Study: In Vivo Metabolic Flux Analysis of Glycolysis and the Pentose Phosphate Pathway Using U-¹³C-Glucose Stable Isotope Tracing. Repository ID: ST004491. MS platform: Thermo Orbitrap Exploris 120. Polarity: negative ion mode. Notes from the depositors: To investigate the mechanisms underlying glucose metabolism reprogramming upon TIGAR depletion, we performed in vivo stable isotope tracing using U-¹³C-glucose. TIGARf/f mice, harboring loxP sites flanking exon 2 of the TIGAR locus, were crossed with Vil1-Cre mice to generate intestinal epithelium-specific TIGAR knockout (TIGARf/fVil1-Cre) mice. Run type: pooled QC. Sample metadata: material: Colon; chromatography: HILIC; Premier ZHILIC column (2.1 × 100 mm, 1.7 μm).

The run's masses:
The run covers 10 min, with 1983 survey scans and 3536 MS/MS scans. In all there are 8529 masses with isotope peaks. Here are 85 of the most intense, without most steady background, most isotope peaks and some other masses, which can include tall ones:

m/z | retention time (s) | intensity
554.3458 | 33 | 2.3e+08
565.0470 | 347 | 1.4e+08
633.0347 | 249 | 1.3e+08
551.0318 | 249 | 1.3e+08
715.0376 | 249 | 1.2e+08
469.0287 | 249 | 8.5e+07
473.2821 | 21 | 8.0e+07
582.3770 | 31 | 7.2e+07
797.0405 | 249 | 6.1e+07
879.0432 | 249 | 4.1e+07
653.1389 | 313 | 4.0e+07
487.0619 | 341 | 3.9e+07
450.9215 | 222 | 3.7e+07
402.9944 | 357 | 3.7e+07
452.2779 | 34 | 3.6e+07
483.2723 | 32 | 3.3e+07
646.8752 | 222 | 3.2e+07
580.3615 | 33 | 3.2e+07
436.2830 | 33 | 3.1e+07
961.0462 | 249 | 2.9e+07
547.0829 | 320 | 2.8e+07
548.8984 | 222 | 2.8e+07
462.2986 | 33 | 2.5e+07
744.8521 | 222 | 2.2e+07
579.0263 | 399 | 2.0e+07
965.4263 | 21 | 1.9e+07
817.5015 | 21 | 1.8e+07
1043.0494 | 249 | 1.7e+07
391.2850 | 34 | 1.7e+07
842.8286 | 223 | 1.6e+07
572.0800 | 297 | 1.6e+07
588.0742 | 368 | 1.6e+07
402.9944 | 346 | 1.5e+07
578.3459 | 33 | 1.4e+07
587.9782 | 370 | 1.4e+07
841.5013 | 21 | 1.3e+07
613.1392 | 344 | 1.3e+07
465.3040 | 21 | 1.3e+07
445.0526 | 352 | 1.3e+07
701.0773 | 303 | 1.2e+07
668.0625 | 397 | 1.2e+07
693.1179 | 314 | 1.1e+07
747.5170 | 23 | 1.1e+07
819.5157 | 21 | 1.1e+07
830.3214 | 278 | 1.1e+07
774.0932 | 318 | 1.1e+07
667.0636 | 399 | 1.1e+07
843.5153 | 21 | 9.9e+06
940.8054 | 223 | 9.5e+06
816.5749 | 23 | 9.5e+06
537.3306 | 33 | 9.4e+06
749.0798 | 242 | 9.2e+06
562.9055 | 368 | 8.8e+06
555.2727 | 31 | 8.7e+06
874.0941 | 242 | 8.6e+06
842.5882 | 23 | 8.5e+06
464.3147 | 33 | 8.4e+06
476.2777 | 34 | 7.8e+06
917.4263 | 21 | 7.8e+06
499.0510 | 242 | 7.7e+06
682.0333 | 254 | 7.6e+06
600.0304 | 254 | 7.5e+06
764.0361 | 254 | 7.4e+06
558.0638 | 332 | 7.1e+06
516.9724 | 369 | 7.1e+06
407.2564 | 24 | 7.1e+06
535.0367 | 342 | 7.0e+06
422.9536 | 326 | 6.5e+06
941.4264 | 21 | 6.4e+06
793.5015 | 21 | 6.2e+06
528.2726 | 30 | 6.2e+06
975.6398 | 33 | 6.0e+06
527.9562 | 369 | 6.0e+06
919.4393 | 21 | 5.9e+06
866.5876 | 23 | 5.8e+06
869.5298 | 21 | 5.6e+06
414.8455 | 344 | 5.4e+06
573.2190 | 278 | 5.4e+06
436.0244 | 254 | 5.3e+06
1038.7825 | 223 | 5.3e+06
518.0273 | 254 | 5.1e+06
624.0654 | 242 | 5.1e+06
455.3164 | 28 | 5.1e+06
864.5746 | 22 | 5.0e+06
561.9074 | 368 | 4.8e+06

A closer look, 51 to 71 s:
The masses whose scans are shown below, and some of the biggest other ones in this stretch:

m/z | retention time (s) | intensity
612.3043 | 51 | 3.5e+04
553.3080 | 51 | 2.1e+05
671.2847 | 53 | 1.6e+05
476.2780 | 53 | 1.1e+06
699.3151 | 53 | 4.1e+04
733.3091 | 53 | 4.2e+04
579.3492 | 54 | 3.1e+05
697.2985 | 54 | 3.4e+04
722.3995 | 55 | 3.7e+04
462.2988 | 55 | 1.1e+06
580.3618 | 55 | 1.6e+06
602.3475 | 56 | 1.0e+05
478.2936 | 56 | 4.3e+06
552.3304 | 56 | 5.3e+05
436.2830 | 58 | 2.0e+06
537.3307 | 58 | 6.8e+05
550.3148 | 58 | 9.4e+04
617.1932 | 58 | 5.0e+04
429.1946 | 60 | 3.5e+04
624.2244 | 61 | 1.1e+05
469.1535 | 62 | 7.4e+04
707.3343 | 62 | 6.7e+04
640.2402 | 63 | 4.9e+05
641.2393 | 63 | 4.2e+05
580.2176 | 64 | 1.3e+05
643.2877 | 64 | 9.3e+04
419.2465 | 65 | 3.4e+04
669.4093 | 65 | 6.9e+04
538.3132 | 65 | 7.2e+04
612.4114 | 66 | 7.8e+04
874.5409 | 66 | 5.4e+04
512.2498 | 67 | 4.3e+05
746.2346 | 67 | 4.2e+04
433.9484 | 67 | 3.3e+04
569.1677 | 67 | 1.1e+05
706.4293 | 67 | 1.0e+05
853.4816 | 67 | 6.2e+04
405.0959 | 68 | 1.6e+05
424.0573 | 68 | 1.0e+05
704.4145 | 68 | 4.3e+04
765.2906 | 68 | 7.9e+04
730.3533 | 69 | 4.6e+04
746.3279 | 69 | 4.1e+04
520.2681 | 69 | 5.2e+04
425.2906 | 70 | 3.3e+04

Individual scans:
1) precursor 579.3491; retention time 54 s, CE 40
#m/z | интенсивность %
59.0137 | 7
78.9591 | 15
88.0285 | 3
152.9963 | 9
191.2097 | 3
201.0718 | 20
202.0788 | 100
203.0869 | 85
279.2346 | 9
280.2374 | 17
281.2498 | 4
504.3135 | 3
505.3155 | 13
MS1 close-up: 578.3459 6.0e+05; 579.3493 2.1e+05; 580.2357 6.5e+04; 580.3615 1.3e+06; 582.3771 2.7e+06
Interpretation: Ion formula probably C28H53NO9P-. Likely class: Glycerophospholipids. The selected precursor is its M+1 isotope peak.

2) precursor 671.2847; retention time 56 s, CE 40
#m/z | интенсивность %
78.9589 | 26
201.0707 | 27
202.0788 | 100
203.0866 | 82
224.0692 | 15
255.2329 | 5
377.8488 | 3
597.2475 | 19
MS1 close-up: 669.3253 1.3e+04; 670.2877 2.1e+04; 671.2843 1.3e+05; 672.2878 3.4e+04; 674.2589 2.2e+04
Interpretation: Candidate ion formulas, none certain: C32H48O13P-, score 0.23. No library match.

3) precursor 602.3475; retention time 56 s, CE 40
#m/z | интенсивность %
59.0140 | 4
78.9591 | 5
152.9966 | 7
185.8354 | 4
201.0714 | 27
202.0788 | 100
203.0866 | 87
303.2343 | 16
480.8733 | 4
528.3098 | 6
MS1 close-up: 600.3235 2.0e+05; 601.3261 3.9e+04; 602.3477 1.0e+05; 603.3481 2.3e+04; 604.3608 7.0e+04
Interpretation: Tentatively the lipid LPC 20:4 (C28H50NO7P, [M+CH3COO]-).
Assigned peaks: 528.3098 = C27H47NO7P- (C3H6O2 lost); 152.9966 = C3H6O5P-; 78.9591 = O3P-

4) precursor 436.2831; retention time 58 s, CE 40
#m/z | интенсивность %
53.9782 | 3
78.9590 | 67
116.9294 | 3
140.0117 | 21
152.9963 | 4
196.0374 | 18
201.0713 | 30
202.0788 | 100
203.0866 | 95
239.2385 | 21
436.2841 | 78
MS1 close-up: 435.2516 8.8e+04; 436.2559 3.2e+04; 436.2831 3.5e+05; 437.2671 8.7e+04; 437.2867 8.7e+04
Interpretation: Tentatively the lipid LPE O-16:1 (C21H44NO6P, [M-H]-).
Assigned peaks: 436.2841 = C21H43NO6P- (precursor); 239.2385 = C16H31O-; 196.0374 = C5H11NO5P-; 152.9963 = C3H6O5P-; 140.0117 = C2H7NO4P-; 78.9590 = O3P-

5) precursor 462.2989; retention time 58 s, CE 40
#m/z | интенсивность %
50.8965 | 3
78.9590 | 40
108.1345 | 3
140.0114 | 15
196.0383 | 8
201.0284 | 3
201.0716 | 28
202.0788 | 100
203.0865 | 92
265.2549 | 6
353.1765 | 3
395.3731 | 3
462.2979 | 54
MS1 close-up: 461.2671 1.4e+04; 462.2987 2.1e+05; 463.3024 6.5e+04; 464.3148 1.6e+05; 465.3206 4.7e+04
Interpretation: Ion C23H45NO6P-, likely [M-H]- of C23H46NO6P; structure open. Likely class: Glycerophospholipids.
Assigned peaks: 462.2979 = C23H45NO6P- (precursor); 196.0383 = C5H11NO5P-; 140.0114 = C2H7NO4P-; 78.9590 = O3P-

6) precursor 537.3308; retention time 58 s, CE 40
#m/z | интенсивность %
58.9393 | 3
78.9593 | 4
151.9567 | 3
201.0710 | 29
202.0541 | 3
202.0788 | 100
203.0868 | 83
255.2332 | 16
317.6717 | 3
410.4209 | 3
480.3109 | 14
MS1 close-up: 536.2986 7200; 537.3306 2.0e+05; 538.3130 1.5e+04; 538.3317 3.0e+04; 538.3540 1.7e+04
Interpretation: Candidate ion formulas, none certain: C25H50N2O8P-, score 0.20. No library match.

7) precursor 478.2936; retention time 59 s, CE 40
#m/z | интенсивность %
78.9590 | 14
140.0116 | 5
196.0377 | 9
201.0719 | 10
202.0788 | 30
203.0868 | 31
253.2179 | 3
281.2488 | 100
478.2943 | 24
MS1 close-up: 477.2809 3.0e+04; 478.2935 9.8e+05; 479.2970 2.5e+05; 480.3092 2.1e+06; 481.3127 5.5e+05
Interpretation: LPE 18:1, C23H46NO7P, [M-H]-; lysophosphatidylethanolamine by its class-specific fragments.
Assigned peaks: 478.2943 = C23H45NO7P- (precursor); 281.2488 = C18H33O2-; 196.0377 = C5H11NO5P-; 140.0116 = C2H7NO4P-; 78.9590 = O3P-

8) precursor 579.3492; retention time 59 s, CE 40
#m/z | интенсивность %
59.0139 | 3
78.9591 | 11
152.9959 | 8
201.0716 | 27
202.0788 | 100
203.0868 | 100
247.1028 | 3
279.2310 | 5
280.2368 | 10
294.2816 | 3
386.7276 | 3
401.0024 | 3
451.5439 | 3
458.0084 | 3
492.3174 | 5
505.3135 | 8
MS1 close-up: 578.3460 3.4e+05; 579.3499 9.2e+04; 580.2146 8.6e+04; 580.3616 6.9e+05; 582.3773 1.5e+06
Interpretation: Tentatively the lipid PS O-22:1 (C28H54NO9P, [M-H]-). The selected precursor is its M+1 isotope peak.

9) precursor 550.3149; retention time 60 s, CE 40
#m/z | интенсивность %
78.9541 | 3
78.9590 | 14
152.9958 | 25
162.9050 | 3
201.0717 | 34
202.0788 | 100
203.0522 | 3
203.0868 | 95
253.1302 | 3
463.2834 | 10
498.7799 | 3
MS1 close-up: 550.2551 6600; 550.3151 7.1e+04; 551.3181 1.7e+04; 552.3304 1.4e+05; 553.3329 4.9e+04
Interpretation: Ion formula probably C26H49NO9P-. Likely class: Glycerophospholipids. This ion alone may not settle the call.
Assigned peaks: 463.2834 = C23H44O7P- (C3H5NO2 lost); 152.9958 = C3H6O5P-; 78.9590 = O3P-

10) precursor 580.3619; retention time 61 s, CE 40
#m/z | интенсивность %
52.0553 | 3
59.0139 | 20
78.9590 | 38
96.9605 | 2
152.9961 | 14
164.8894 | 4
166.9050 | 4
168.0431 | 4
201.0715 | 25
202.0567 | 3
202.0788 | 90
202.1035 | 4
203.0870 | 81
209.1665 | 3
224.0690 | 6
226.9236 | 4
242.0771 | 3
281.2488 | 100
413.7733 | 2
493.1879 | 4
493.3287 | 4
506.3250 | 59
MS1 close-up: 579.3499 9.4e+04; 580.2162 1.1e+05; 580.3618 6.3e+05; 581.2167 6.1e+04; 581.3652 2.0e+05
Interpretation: Tentatively the lipid LPC 18:1 (C26H52NO7P, [M+CH3COO]-).
Assigned peaks: 506.3250 = C25H49NO7P- (C3H6O2 lost); 281.2488 = C18H33O2-; 224.0690 = C7H15NO5P-; 168.0431 = C4H11NO4P-; 152.9961 = C3H6O5P-; 78.9590 = O3P-; 59.0139 = C2H3O2-

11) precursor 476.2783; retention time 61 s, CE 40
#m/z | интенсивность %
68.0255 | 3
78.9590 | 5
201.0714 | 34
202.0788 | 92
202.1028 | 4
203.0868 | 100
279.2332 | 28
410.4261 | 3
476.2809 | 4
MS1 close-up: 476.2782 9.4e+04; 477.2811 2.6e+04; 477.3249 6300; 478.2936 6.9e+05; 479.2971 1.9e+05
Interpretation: Ion formula probably C23H43NO7P-. This ion alone may not settle the call.
Assigned peaks: 476.2809 = C23H43NO7P- (precursor); 279.2332 = C18H31O2-; 78.9590 = O3P-

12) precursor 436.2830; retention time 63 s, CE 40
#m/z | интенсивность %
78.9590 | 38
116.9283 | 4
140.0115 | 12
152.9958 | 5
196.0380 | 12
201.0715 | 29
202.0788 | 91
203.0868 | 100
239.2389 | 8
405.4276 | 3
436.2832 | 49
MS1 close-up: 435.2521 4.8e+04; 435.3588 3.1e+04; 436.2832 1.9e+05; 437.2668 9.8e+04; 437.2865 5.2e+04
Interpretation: Composition C21H43NO6P-; not identified further. Likely class: Glycerophospholipids.
Assigned peaks: 436.2832 = C21H43NO6P- (precursor); 239.2389 = C16H31O-; 196.0380 = C5H11NO5P-; 152.9958 = C3H6O5P-; 140.0115 = C2H7NO4P-; 78.9590 = O3P-

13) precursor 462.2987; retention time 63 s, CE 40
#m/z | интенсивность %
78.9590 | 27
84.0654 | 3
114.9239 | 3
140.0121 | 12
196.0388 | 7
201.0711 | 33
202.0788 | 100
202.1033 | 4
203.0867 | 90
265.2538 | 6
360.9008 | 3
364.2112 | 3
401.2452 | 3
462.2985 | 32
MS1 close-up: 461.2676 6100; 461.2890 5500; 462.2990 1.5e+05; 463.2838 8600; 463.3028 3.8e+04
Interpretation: Ion C23H45NO6P-, likely [M-H]- of C23H46NO6P; structure open. Likely class: Glycerophospholipids.
Assigned peaks: 462.2985 = C23H45NO6P- (precursor); 265.2538 = C18H33O-; 196.0388 = C5H11NO5P-; 140.0121 = C2H7NO4P-; 78.9590 = O3P-

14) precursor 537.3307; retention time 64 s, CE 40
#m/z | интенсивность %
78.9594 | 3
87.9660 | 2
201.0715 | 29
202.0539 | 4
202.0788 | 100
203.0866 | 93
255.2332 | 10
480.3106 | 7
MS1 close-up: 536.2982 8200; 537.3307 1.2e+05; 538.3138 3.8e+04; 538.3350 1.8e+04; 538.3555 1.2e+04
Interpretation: Candidate ion formulas, none certain: C25H50N2O8P-, score 0.18. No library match.

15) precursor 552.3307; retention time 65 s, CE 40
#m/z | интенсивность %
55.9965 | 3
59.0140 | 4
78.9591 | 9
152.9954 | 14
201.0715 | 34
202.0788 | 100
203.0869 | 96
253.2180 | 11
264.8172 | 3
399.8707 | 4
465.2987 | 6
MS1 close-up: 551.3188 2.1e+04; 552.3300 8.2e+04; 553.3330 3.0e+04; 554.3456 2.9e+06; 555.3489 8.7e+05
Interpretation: Ion formula probably C26H51NO9P-.
Assigned peaks: 465.2987 = C23H46O7P- (C3H5NO2 lost); 253.2180 = C16H29O2-; 152.9954 = C3H6O5P-; 78.9591 = O3P-; 59.0140 = C2H3O2-

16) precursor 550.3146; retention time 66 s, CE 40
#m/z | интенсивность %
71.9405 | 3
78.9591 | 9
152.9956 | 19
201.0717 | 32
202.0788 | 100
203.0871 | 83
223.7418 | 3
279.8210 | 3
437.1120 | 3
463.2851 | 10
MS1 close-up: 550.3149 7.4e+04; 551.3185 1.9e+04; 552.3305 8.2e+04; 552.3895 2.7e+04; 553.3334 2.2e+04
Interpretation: Candidate ion formulas, none certain: C26H49NO9P-, score 0.89. If C26H49NO9P-: fragment formulas: 152.9956 C3H6O5P-, 78.9591 O3P-. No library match.

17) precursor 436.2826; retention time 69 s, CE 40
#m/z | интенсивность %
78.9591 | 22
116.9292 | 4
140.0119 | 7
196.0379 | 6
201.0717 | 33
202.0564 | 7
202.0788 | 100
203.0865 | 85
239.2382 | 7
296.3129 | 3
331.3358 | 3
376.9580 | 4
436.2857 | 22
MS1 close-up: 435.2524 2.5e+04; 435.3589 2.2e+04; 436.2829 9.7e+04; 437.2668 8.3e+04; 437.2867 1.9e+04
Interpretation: Tentatively the lipid LPE O-16:1 (C21H44NO6P, [M-H]-).
Assigned peaks: 436.2857 = C21H43NO6P- (precursor); 239.2382 = C16H31O-; 196.0379 = C5H11NO5P-; 140.0119 = C2H7NO4P-; 78.9591 = O3P-

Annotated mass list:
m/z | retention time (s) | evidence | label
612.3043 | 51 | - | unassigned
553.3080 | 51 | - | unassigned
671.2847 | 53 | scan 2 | unassigned
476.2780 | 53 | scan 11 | tentatively C23H43NO7P-
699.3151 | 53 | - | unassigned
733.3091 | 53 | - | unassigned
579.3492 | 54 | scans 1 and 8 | perhaps an isotope peak of C28H53NO9P-
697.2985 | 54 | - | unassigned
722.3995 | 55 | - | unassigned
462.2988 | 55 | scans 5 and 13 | probably C23H46NO6P [M-H]-
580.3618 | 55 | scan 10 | tentatively LPC 18:1, C26H52NO7P [M+CH3COO]-
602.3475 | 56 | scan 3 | tentatively LPC 20:4, C28H50NO7P [M+CH3COO]-
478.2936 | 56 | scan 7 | LPE 18:1, C23H46NO7P [M-H]-
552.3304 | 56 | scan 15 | tentatively C26H51NO9P-
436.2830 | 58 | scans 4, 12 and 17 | tentatively LPE O-16:1, C21H44NO6P [M-H]-
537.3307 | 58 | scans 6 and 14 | unassigned
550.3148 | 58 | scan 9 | tentatively C26H49NO9P-
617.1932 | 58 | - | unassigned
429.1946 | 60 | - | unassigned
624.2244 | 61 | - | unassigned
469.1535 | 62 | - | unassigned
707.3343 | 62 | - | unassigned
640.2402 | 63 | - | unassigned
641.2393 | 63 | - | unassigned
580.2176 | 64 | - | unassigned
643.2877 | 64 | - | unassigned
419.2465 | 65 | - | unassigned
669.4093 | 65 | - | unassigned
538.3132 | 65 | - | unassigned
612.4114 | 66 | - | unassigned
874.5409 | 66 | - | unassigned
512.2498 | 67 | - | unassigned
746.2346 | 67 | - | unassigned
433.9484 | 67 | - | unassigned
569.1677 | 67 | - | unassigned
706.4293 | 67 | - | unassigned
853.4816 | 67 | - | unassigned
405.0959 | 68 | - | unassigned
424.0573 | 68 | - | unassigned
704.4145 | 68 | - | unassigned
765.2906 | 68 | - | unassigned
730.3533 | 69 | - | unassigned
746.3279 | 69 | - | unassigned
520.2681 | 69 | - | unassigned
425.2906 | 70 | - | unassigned